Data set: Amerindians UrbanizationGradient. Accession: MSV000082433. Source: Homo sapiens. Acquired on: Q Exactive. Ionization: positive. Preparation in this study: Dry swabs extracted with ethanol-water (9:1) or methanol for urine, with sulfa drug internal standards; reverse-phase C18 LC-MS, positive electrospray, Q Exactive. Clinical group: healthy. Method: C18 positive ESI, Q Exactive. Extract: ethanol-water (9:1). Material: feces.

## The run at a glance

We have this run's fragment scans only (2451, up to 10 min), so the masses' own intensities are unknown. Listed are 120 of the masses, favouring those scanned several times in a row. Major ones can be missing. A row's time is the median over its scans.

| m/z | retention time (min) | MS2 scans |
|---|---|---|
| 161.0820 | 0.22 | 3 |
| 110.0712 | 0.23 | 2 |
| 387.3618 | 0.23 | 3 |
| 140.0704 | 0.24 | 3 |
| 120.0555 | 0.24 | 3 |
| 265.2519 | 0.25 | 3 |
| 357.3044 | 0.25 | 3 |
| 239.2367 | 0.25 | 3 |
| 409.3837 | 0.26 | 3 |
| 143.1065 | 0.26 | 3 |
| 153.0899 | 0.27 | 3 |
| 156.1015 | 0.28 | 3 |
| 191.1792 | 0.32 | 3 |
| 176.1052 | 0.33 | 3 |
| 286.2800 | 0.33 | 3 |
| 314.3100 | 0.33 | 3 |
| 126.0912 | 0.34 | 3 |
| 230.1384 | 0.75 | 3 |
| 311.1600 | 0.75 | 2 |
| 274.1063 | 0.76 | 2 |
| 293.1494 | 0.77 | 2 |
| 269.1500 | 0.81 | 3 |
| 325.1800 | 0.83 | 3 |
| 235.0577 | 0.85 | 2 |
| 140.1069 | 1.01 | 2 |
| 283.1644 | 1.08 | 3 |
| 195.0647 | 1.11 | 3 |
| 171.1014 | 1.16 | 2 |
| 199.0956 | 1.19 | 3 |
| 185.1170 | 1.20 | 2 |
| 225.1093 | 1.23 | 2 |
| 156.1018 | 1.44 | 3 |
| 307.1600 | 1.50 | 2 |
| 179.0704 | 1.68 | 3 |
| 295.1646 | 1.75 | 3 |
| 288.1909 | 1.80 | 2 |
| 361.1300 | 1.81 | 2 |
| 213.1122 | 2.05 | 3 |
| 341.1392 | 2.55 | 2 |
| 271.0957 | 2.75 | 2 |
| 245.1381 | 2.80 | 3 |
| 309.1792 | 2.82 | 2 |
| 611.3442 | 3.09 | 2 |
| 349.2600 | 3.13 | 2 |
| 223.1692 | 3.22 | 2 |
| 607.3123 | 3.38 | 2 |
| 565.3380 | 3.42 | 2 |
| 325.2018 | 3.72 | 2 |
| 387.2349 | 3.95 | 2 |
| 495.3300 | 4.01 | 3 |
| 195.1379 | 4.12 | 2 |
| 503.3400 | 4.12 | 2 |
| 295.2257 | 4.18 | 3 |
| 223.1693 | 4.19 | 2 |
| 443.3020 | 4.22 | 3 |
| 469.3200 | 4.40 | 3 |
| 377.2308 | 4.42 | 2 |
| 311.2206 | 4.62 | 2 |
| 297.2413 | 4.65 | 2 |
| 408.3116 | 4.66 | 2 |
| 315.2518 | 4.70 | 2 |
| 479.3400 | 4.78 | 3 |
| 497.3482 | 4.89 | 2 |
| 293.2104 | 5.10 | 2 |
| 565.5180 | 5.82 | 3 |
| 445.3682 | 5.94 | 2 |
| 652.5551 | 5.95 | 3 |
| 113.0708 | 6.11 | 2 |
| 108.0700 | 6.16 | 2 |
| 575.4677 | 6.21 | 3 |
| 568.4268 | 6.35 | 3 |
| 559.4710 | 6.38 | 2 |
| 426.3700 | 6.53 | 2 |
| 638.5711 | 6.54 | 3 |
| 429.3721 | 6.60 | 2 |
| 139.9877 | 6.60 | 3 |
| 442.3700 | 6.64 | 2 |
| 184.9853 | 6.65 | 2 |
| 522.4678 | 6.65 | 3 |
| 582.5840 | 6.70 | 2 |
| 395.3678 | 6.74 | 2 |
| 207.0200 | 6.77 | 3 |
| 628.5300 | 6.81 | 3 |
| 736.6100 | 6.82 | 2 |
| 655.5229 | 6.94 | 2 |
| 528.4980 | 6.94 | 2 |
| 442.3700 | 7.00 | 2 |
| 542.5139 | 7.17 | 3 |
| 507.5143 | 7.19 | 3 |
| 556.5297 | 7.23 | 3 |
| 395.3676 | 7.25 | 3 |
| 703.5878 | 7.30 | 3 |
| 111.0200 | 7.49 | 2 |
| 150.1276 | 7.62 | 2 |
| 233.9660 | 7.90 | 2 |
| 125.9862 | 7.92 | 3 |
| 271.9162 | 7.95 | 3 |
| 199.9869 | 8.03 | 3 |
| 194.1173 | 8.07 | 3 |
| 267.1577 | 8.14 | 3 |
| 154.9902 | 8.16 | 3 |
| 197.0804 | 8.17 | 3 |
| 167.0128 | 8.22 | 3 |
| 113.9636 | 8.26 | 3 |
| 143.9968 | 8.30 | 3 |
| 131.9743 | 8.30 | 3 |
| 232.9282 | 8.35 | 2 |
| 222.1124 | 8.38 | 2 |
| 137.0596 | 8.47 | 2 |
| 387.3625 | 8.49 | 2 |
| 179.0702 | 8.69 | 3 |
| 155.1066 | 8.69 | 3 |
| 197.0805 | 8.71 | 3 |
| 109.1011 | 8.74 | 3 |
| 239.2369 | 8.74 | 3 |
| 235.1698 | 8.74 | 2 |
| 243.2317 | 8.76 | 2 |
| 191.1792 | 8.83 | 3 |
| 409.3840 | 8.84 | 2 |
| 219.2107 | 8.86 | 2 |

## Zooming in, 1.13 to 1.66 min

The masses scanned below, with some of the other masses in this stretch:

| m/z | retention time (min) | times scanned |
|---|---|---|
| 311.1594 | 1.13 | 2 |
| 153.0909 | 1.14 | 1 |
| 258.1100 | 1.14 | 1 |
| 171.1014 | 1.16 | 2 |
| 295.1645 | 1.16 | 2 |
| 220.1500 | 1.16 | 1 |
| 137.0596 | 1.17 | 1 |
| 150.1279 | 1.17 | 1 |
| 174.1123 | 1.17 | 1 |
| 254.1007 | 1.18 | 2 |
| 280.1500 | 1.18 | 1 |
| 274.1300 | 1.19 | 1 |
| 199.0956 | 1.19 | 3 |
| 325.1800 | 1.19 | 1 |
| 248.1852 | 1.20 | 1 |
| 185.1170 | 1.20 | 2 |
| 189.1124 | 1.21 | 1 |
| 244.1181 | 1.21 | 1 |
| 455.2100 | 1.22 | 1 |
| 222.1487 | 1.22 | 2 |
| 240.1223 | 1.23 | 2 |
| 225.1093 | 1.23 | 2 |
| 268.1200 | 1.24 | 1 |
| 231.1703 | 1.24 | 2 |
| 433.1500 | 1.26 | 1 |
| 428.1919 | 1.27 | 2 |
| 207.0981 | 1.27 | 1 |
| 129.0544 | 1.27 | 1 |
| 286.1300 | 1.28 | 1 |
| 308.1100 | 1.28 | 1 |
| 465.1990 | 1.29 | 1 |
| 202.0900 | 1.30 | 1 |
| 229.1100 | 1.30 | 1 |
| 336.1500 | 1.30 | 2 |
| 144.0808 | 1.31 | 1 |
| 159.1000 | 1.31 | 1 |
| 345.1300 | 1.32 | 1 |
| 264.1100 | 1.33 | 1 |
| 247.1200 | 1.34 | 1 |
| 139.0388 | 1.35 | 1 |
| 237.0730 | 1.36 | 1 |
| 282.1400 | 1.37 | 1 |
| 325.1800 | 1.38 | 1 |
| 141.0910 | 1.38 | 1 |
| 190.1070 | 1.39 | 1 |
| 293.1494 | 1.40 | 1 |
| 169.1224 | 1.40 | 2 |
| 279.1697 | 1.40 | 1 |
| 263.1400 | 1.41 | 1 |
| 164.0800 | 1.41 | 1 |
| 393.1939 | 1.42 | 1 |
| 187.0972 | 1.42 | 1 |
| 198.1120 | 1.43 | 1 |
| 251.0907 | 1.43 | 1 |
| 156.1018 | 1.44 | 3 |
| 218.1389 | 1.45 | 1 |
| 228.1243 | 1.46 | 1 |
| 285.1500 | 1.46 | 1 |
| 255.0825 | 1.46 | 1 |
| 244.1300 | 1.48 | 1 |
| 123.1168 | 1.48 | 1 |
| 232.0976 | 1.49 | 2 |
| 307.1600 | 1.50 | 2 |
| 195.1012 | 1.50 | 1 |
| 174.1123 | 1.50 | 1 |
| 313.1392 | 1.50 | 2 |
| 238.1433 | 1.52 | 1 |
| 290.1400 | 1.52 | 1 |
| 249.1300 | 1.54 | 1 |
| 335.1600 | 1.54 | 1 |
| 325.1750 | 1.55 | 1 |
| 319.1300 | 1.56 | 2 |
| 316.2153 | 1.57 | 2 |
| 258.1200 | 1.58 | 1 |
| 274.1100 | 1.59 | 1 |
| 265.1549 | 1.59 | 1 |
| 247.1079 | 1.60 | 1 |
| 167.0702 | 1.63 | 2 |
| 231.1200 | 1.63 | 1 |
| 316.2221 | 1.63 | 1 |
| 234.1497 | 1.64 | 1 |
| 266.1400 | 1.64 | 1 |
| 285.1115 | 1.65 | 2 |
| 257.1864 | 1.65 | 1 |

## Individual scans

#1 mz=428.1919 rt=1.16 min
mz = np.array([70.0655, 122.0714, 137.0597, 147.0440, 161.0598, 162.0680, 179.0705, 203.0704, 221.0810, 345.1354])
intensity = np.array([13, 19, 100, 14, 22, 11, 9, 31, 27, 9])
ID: Likely formula C20H26O9 ([M+NH4]+, ion C20H30NO9+).
Annotated peaks: 137.0597 C8H9O2+; 147.0440 C9H7O2+; 161.0598 C10H9O2+; 162.0680 C10H10O2+•; 179.0705 C10H11O3+; 203.0704 C12H11O3+; 221.0810 C12H13O4+; 345.1354 C19H21O6+
Structure candidates for C20H26O9 [M+NH4]+, most likely first: COc1cc(C(O)C(CO)Oc2ccc(C(O)C(O)CO)cc2OC)ccc1O: 49%; other: 51%

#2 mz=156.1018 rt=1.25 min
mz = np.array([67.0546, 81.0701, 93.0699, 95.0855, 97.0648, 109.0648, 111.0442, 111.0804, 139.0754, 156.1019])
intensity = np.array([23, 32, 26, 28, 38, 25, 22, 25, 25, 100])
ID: Ion formula C8H14NO2+; adduct and structure open.
Annotated peaks: 67.0546 C5H7+ (loss of C3H7NO2); 81.0701 C6H9+ (loss of C2H5NO2); 93.0699 C7H9+ (loss of CH5NO2); 95.0855 C7H11+ (loss of CH3NO2); 97.0648 C6H9O+ (loss of C2H5NO); 109.0648 C7H9O+ (loss of CH5NO); 111.0442 C6H7O2+ (loss of C2H7N); 111.0804 C7H11O+ (loss of CH3NO); 139.0754 C8H11O2+ (loss of NH3); 156.1019 C8H14NO2+ (precursor)

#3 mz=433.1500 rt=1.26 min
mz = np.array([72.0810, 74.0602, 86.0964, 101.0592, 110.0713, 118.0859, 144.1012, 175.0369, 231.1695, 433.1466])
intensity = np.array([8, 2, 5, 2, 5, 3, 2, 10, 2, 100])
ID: Comes out with scan 1, and the two masses fit one molecule, C20H26O9, as [M+NH4]+ there and [M+Na]+ here. Going by this scan only: Small ions: 118.0859 C5H12NO2+, 86.0964 C5H12N+, 74.0602 C3H8NO+, 72.0810 C4H10N+. Commonly read as 86.0964 (leucine or isoleucine immonium), though other structures fit.

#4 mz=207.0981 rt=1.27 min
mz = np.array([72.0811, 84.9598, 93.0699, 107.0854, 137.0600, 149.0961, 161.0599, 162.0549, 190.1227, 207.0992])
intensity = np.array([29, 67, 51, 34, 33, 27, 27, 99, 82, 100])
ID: Small ions: 107.0854 C8H11+, 93.0699 C7H9+, 72.0811 C4H10N+.

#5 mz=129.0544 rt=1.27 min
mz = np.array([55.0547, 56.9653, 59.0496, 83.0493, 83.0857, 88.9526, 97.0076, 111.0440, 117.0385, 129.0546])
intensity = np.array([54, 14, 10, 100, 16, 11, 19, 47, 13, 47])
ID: Likely formula C6H8O3 ([M+H]+, ion C6H9O3+).
Annotated peaks: 55.0547 C4H7+ (loss of C2H2O3); 59.0496 C3H7O+ (loss of C3H2O2); 83.0493 C5H7O+ (loss of CH2O2); 111.0440 C6H7O2+ (loss of H2O); 129.0546 C6H9O3+ (precursor)

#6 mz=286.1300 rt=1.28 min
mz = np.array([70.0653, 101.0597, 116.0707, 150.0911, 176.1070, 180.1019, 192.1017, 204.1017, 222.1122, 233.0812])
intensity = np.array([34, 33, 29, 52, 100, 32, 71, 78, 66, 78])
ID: Ion formula probably C13H20NO6+. A better scan would help confirm this.
Annotated peaks: 70.0653 C4H8N+; 101.0597 C5H9O2+; 116.0707 C5H10NO2+; 150.0911 C9H12NO+; 176.1070 C11H14NO+; 180.1019 C10H14NO2+; 192.1017 C11H14NO2+ (loss of C2H6O4); 204.1017 C12H14NO2+; 222.1122 C12H16NO3+ (loss of CH2O2 + H2O); 233.0812 C13H13O4+ (loss of 2 H2O + NH3)

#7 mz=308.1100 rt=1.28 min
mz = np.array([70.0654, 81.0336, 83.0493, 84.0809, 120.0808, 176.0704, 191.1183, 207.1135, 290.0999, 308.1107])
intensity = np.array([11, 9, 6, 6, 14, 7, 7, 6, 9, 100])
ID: Ion formula probably C13H19NNaO6+. Another ion of the same compound would help confirm this.
Annotated peaks: 70.0654 C4H8N+; 81.0336 C5H5O+; 83.0493 C5H7O+; 84.0809 C5H10N+; 120.0808 C8H10N+; 176.0704 C10H10NO2+; 290.0999 C13H17NNaO5+ (loss of H2O); 308.1107 C13H19NNaO6+ (precursor)

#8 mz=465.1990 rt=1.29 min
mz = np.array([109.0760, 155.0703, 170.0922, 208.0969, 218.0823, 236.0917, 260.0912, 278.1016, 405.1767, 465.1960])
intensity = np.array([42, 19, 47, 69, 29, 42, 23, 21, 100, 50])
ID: Neutral losses: C2H4O2 to 405.1767. Small ions: 109.0760 C6H9N2+. Formula candidates: C21H29N4O8+ 0.16.

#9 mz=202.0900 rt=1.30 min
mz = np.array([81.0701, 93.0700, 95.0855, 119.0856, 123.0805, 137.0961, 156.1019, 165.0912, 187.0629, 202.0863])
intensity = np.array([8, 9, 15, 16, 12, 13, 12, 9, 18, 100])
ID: Small ions: 95.0855 C7H11+, 93.0700 C7H9+, 81.0701 C6H9+.

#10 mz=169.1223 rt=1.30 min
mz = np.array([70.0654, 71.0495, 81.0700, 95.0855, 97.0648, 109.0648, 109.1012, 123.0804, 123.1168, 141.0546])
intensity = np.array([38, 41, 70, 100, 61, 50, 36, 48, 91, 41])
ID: Neutral losses: CH2O2 to 123.1168, C2H6O to 123.0804, C2H4O2 to 109.1012. Small ions: 123.1168 C9H15+, 109.1012 C8H13+, 95.0855 C7H11+, 81.0700 C6H9+.

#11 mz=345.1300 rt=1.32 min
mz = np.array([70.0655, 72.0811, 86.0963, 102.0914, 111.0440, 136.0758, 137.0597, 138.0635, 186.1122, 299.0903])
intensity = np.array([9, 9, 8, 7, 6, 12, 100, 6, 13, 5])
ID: Likely formula C19H20O6 ([M+H]+, ion C19H21O6+).
Annotated peaks: 111.0440 C6H7O2+; 137.0597 C8H9O2+; 299.0903 C17H15O5+ (loss of C2H6O)

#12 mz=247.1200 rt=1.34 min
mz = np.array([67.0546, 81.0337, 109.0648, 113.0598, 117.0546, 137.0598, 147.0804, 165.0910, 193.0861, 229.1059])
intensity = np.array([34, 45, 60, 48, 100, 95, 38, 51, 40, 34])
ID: Small ions: 67.0546 C5H7+.

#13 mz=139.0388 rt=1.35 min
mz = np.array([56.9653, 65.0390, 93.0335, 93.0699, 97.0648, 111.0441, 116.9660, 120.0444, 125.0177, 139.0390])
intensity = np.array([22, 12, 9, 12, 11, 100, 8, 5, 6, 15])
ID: Likely formula C7H6O3 ([M+H]+, ion C7H7O3+).
Annotated peaks: 65.0390 C5H5+ (loss of C2H2O3); 93.0335 C6H5O+ (loss of CH2O2); 111.0441 C6H7O2+ (loss of CO)
Structure candidates for C7H6O3 [M+H]+, most likely first: 3,4-Dihydroxybenzaldehyde, O=Cc1ccc(O)c(O)c1: 18%; 3,5-Dihydroxybenzaldehyde, O=Cc1cc(O)cc(O)c1: 7%; 2,3-Dihydroxybenzaldehyde, O=Cc1cccc(O)c1O: 5%; 2,5-Dihydroxybenzaldehyde, O=Cc1cc(O)ccc1O: 3%; other: 67%

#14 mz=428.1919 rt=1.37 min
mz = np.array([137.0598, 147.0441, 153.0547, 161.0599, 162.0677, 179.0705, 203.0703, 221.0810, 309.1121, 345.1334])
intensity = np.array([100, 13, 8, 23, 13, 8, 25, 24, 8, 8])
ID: Likely formula C20H26O9 ([M+NH4]+, ion C20H30NO9+).
Annotated peaks: 137.0598 C8H9O2+; 147.0441 C9H7O2+; 153.0547 C8H9O3+; 161.0599 C10H9O2+; 162.0677 C10H10O2+•; 179.0705 C10H11O3+; 203.0703 C12H11O3+; 221.0810 C12H13O4+; 309.1121 C19H17O4+; 345.1334 C19H21O6+
Structure candidates for C20H26O9 [M+NH4]+, most likely first: COc1cc(C(O)C(CO)Oc2ccc(C(O)C(O)CO)cc2OC)ccc1O: 49%; other: 51%

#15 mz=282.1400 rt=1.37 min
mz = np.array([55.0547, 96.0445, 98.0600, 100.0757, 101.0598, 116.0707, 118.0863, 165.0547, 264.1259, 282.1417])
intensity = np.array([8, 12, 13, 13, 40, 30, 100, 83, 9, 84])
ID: Small ions: 55.0547 C4H7+.

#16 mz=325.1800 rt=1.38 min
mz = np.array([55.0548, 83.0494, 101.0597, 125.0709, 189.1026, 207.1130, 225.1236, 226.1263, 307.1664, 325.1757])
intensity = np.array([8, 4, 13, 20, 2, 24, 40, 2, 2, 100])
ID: Small ions: 55.0548 C4H7+. Formula candidates: C13H29N2O5S+ 0.32.

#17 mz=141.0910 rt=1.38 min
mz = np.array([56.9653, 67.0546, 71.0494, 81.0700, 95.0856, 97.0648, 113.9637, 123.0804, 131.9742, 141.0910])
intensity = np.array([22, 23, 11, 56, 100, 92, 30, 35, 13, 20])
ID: Ion formula C8H13O2+; adduct and structure open.
Annotated peaks: 67.0546 C5H7+ (loss of C3H6O2); 71.0494 C4H7O+ (loss of C4H6O); 81.0700 C6H9+ (loss of C2H4O2); 95.0856 C7H11+ (loss of CH2O2); 97.0648 C6H9O+ (loss of C2H4O); 123.0804 C8H11O+ (loss of H2O); 141.0910 C8H13O2+ (precursor)

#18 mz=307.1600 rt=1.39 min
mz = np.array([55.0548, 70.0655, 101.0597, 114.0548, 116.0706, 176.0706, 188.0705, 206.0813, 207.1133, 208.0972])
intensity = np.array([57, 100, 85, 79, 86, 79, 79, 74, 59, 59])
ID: Small ions: 116.0706 C5H10NO2+, 114.0548 C5H8NO2+, 70.0655 C4H8N+, 55.0548 C4H7+. Commonly read as 70.0655 (proline immonium), though other structures fit.

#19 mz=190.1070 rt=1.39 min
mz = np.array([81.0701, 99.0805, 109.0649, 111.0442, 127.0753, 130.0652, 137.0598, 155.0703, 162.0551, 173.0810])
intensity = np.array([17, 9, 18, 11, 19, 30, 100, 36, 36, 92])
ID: Ion formula C8H16NO4+; adduct and structure open.
Annotated peaks: 81.0701 C6H9+; 99.0805 C6H11O+ (loss of C2H5NO3); 109.0649 C7H9O+; 111.0442 C6H7O2+; 127.0753 C7H11O2+ (loss of CH5NO2); 137.0598 C8H9O2+ (loss of 2 H2O + NH3); 155.0703 C8H11O3+ (loss of H2O + NH3); 173.0810 C8H13O4+ (loss of NH3)

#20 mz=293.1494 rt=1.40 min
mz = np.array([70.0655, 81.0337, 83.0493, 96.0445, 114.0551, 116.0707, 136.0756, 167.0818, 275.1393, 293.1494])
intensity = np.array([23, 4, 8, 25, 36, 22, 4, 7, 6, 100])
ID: Ion formula probably C15H21N2O4+.
Annotated peaks: 70.0655 C4H8N+; 81.0337 C5H5O+; 83.0493 C5H7O+; 96.0445 C5H6NO+; 114.0551 C5H8NO2+; 116.0707 C5H10NO2+; 136.0756 C8H10NO+; 167.0818 C8H11N2O2+; 275.1393 C15H19N2O3+ (loss of H2O); 293.1494 C15H21N2O4+ (precursor)

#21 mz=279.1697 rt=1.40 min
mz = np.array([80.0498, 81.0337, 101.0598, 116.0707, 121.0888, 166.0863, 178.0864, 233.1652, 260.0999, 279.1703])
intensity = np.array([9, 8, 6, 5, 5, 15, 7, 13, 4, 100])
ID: Likely formula C15H22N2O3 ([M+H]+, ion C15H23N2O3+).
Annotated peaks: 80.0498 C5H6N+; 81.0337 C5H5O+; 101.0598 C5H9O2+; 116.0707 C5H10NO2+; 166.0863 C9H12NO2+; 178.0864 C10H12NO2+; 233.1652 C14H21N2O+ (loss of CH2O2); 279.1703 C15H23N2O3+ (precursor)

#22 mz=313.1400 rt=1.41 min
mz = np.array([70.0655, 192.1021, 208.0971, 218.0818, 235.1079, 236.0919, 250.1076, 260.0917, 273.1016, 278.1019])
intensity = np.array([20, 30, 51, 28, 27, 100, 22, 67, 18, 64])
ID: Likely formula C14H20N2O6 ([M+H]+, ion C14H21N2O6+).
Annotated peaks: 70.0655 C4H8N+; 192.1021 C11H14NO2+; 208.0971 C11H14NO3+; 218.0818 C12H12NO3+; 235.1079 C12H15N2O3+ (loss of C2H6O3); 236.0919 C12H14NO4+ (loss of C2H7NO2); 250.1076 C13H16NO4+ (loss of CH5NO2); 260.0917 C14H14NO4+ (loss of 2 H2O + NH3); 278.1019 C14H16NO5+ (loss of H2O + NH3)

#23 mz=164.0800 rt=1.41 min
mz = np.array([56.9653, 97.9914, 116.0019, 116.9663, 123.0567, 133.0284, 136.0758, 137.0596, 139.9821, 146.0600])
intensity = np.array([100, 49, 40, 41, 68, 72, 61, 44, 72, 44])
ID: Unknown.

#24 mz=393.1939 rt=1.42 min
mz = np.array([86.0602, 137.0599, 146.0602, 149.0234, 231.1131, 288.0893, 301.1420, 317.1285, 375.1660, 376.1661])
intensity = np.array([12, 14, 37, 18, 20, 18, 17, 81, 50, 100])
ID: Ion formula probably C22H25N4O3+.
Annotated peaks: 86.0602 C4H8NO+; 137.0599 C8H9O2+; 146.0602 C9H8NO+; 149.0234 C8H5O3+; 231.1131 C13H15N2O2+; 288.0893 C18H12N2O2+•; 301.1420 C16H19N3O3+•; 317.1285 C20H17N2O2+ (loss of C2H8N2O); 376.1661 C22H22N3O3+ (loss of NH3)
Structure candidates for C22H21N3O3 [M+NH4]+, most likely first: COc1ccc2[nH]c(C=C3C(=O)Nc4ccccc43)c(CCNC(C)=O)c2c1 (in silico): 17%; other: 83%

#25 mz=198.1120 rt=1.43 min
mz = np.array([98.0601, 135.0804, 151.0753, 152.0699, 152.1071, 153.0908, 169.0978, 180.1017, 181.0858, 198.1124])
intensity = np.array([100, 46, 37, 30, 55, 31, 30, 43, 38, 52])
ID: Ion formula C10H16NO3+; adduct and structure open.
Annotated peaks: 98.0601 C5H8NO+; 135.0804 C9H11O+ (loss of CH5NO2); 151.0753 C9H11O2+ (loss of CH5NO); 152.0699 C8H10NO2+ (loss of C2H6O); 152.1071 C9H14NO+ (loss of CH2O2); 153.0908 C9H13O2+ (loss of CH3NO); 180.1017 C10H14NO2+ (loss of H2O); 181.0858 C10H13O3+ (loss of NH3); 198.1124 C10H16NO3+ (precursor)

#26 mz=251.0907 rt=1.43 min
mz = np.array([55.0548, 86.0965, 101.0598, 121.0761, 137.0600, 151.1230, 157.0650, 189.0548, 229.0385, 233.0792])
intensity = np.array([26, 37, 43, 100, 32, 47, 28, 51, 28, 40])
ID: Small ions: 121.0761 C7H9N2+, 86.0965 C5H12N+, 55.0548 C4H7+. Commonly read as 86.0965 (leucine or isoleucine immonium), though other structures fit.

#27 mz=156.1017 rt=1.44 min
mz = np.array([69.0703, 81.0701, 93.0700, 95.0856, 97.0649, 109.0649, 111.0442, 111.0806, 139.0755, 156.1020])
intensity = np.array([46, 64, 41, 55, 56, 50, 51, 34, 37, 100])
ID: Ion formula C8H14NO2+; adduct and structure open.
Annotated peaks: 69.0703 C5H9+ (loss of C3H5NO2); 81.0701 C6H9+ (loss of C2H5NO2); 93.0700 C7H9+ (loss of CH5NO2); 95.0856 C7H11+ (loss of CH3NO2); 97.0649 C6H9O+ (loss of C2H5NO); 109.0649 C7H9O+ (loss of CH5NO); 111.0442 C6H7O2+ (loss of C2H7N); 111.0806 C7H11O+ (loss of CH3NO); 139.0755 C8H11O2+ (loss of NH3); 156.1020 C8H14NO2+ (precursor)

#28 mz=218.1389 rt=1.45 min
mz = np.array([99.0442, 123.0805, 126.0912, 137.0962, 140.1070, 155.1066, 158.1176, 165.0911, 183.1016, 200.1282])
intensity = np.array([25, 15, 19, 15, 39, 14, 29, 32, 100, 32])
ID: Ion formula probably C10H20NO4+.
Annotated peaks: 99.0442 C5H7O2+; 123.0805 C8H11O+; 126.0912 C7H12NO+ (loss of C3H8O3); 137.0962 C9H13O+; 140.1070 C8H14NO+ (loss of C2H6O3); 155.1066 C9H15O2+ (loss of CH5NO2); 158.1176 C8H16NO2+ (loss of C2H4O2); 165.0911 C10H13O2+ (loss of 2 H2O + NH3); 183.1016 C10H15O3+ (loss of H2O + NH3); 200.1282 C10H18NO3+ (loss of H2O)

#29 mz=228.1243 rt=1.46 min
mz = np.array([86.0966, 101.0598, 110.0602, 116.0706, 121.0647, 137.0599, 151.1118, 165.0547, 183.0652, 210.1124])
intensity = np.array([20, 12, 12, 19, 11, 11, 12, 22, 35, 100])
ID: Likely formula C11H17NO4 ([M+H]+, ion C11H18NO4+).
Annotated peaks: 86.0966 C5H12N+; 101.0598 C5H9O2+; 110.0602 C6H8NO+; 116.0706 C5H10NO2+; 121.0647 C8H9O+; 137.0599 C8H9O2+ (loss of C3H9NO2); 151.1118 C10H15O+ (loss of CH3NO3); 165.0547 C9H9O3+; 183.0652 C9H11O4+ (loss of C2H7N); 210.1124 C11H16NO3+ (loss of H2O)

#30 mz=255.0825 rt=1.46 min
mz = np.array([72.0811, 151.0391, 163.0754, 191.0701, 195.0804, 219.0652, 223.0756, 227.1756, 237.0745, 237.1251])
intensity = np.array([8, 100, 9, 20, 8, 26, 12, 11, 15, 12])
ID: Ion formula probably C10H16NaO6+. Another ion of the same compound would help confirm this.
Annotated peaks: 151.0391 C8H7O3+; 163.0754 C10H11O2+; 237.0745 C10H14NaO5+ (loss of H2O)

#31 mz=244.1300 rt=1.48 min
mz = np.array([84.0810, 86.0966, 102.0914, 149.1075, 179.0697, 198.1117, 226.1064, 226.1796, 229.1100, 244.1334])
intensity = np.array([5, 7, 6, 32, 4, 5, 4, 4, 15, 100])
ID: Small ions: 86.0966 C5H12N+, 84.0810 C5H10N+. Commonly read as 86.0966 (leucine or isoleucine immonium), 84.0810 (lysine or pipecolate immonium), though other structures fit.

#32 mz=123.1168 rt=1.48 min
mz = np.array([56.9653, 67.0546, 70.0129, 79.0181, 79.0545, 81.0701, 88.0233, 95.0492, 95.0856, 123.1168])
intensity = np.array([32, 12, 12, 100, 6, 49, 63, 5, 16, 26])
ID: Ion formula probably C9H15+. Some main peaks are unassigned, so the spectrum may be mixed.

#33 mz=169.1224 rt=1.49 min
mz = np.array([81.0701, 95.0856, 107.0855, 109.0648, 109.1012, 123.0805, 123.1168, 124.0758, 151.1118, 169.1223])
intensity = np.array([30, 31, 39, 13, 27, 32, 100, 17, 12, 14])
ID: Likely formula C10H16O2 ([M+H]+, ion C10H17O2+).
Annotated peaks: 81.0701 C6H9+ (loss of C4H8O2); 95.0856 C7H11+ (loss of C3H6O2); 107.0855 C8H11+ (loss of C2H6O2); 109.0648 C7H9O+ (loss of C3H8O); 109.1012 C8H13+ (loss of C2H4O2); 123.0805 C8H11O+ (loss of C2H6O); 123.1168 C9H15+ (loss of CH2O2); 151.1118 C10H15O+ (loss of H2O); 169.1223 C10H17O2+ (precursor)

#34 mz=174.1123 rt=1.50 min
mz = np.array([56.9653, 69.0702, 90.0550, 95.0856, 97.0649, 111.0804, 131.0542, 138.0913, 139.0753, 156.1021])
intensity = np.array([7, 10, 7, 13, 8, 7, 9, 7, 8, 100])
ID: Ion formula C8H16NO3+; adduct and structure open.
Annotated peaks: 69.0702 C5H9+; 90.0550 C3H8NO2+ (loss of C5H8O); 95.0856 C7H11+ (loss of CH5NO3); 97.0649 C6H9O+ (loss of C2H7NO2); 111.0804 C7H11O+ (loss of CH5NO2); 138.0913 C8H12NO+ (loss of 2 H2O); 139.0753 C8H11O2+ (loss of H2O + NH3); 156.1021 C8H14NO2+ (loss of H2O)

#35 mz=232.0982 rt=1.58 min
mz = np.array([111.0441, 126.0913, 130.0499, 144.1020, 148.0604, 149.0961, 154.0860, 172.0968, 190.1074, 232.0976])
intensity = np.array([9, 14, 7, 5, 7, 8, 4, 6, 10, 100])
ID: Ion formula probably C13H14NO3+. This spectrum alone may not be enough to confirm it.

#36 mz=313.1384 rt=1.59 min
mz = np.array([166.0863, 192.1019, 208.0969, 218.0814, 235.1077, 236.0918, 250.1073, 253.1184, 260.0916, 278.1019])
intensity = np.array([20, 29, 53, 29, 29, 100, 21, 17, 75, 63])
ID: Likely formula C14H20N2O6 ([M+H]+, ion C14H21N2O6+).
Annotated peaks: 166.0863 C9H12NO2+; 192.1019 C11H14NO2+; 208.0969 C11H14NO3+; 218.0814 C12H12NO3+; 235.1077 C12H15N2O3+ (loss of C2H6O3); 236.0918 C12H14NO4+ (loss of C2H7NO2); 250.1073 C13H16NO4+ (loss of CH5NO2); 253.1184 C12H17N2O4+ (loss of C2H4O2); 260.0916 C14H14NO4+ (loss of 2 H2O + NH3); 278.1019 C14H16NO5+ (loss of H2O + NH3)

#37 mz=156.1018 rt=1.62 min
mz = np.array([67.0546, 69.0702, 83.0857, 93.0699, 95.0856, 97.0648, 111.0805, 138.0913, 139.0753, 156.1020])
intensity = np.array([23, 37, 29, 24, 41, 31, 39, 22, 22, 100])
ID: Ion formula C8H14NO2+; adduct and structure open.
Annotated peaks: 67.0546 C5H7+ (loss of C3H7NO2); 69.0702 C5H9+ (loss of C3H5NO2); 83.0857 C6H11+ (loss of C2H3NO2); 93.0699 C7H9+ (loss of CH5NO2); 95.0856 C7H11+ (loss of CH3NO2); 97.0648 C6H9O+ (loss of C2H5NO); 111.0805 C7H11O+ (loss of CH3NO); 138.0913 C8H12NO+ (loss of H2O); 139.0753 C8H11O2+ (loss of NH3); 156.1020 C8H14NO2+ (precursor)

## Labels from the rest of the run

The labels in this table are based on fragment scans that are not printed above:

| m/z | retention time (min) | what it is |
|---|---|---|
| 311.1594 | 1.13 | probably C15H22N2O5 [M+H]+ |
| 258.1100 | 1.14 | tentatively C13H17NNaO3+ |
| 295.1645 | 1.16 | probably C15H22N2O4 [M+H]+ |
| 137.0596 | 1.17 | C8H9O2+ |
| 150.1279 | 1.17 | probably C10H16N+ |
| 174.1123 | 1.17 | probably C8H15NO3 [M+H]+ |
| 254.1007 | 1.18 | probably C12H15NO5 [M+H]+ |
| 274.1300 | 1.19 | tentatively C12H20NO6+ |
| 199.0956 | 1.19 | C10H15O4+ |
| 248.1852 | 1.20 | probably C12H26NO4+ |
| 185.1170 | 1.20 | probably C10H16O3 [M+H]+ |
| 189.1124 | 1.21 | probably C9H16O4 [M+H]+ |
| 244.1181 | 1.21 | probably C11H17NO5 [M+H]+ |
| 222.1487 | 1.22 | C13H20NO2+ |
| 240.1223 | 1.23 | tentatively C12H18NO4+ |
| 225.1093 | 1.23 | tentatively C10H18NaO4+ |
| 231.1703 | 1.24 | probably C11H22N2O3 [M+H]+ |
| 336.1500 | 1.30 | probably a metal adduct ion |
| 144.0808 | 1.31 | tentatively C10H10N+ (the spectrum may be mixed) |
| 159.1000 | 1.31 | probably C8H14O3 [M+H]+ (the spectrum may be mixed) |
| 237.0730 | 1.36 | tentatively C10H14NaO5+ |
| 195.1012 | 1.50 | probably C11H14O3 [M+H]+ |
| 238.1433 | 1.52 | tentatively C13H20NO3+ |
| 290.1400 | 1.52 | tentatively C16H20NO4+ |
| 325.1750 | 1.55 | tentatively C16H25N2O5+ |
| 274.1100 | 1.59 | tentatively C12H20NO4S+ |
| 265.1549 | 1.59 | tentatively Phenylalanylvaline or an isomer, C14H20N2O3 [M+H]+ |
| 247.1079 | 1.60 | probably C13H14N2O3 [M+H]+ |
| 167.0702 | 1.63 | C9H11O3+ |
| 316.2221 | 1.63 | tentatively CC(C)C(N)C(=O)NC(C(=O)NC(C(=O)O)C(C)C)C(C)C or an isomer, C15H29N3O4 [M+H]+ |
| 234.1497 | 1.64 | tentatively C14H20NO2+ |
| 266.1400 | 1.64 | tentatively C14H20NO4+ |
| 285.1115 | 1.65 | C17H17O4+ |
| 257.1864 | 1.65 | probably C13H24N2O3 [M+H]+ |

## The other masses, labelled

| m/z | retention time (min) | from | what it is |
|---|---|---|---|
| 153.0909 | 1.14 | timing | probably [M+H-2H2O]+ of the molecule that gives 189.1124 (C9H16O4) |
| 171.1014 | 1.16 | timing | probably [M+H-H2O]+ of the molecule that gives 189.1124 (C9H16O4) |
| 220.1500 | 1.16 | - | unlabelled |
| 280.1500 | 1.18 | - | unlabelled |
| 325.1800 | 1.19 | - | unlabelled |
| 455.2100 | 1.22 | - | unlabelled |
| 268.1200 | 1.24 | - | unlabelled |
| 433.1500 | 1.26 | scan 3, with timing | probably [M+Na]+ of the molecule that gives 428.1919 (C20H26O9) |
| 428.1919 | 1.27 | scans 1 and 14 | probably C20H26O9 [M+NH4]+ |
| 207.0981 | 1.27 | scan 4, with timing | probably [M+Na]+ of the molecule that gives 185.1170 (C10H16O3) |
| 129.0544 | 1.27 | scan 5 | probably C6H8O3 [M+H]+ |
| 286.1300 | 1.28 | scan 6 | tentatively C13H20NO6+ |
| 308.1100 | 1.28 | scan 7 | tentatively C13H19NNaO6+ |
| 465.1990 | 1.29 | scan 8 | unlabelled |
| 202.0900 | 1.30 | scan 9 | unlabelled |
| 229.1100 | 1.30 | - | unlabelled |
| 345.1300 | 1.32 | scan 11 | probably C19H20O6 [M+H]+ |
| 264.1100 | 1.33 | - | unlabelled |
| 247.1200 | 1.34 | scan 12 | unlabelled |
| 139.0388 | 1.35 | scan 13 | probably C7H6O3 [M+H]+ |
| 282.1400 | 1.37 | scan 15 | unlabelled |
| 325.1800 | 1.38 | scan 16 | unlabelled |
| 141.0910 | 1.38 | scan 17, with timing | probably [M+H-H2O]+ of the molecule that gives 159.1000 (C8H14O3) |
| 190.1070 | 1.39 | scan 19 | C8H16NO4+ |
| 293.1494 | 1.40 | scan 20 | tentatively C15H21N2O4+ |
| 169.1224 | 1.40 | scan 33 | probably C10H16O2 [M+H]+ |
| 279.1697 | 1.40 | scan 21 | probably C15H22N2O3 [M+H]+ |
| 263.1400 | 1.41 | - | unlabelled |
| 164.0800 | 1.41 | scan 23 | unlabelled |
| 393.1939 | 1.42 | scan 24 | tentatively C22H25N4O3+ |
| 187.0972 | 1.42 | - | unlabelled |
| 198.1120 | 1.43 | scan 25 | C10H16NO3+ |
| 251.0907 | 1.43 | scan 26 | unlabelled |
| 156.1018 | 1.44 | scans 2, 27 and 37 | C8H14NO2+ |
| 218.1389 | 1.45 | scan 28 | tentatively C10H20NO4+ |
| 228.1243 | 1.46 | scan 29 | probably C11H17NO4 [M+H]+ |
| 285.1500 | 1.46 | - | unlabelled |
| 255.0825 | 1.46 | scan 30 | tentatively C10H16NaO6+ |
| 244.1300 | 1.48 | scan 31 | unlabelled |
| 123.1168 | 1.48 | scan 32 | tentatively C9H15+ (the spectrum may be mixed) |
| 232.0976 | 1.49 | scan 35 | tentatively C13H14NO3+ |
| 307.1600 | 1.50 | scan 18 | unlabelled |
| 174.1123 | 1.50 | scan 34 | C8H16NO3+ |
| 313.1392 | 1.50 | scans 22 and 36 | probably C14H20N2O6 [M+H]+ |
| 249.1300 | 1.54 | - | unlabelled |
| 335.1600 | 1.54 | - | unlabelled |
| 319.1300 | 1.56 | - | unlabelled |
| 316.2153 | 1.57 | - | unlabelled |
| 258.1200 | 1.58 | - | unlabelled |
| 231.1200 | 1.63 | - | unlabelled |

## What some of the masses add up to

- At 1.20 min, 2 masses probably come from one molecule, C10H16O3: 185.1170 [M+H]+ and 207.0981 [M+Na]+.
- At 1.21 min, 3 masses probably come from one molecule, C9H16O4: 189.1124 [M+H]+, 171.1014 [M+H-H2O]+ and 153.0909 [M+H-2H2O]+.
- At 1.27 min, 2 masses probably come from one molecule, C20H26O9: 428.1919 [M+NH4]+ and 433.1500 [M+Na]+.
- At 1.31 min, 2 masses probably come from one molecule, C8H14O3: 159.1000 [M+H]+ and 141.0910 [M+H-H2O]+.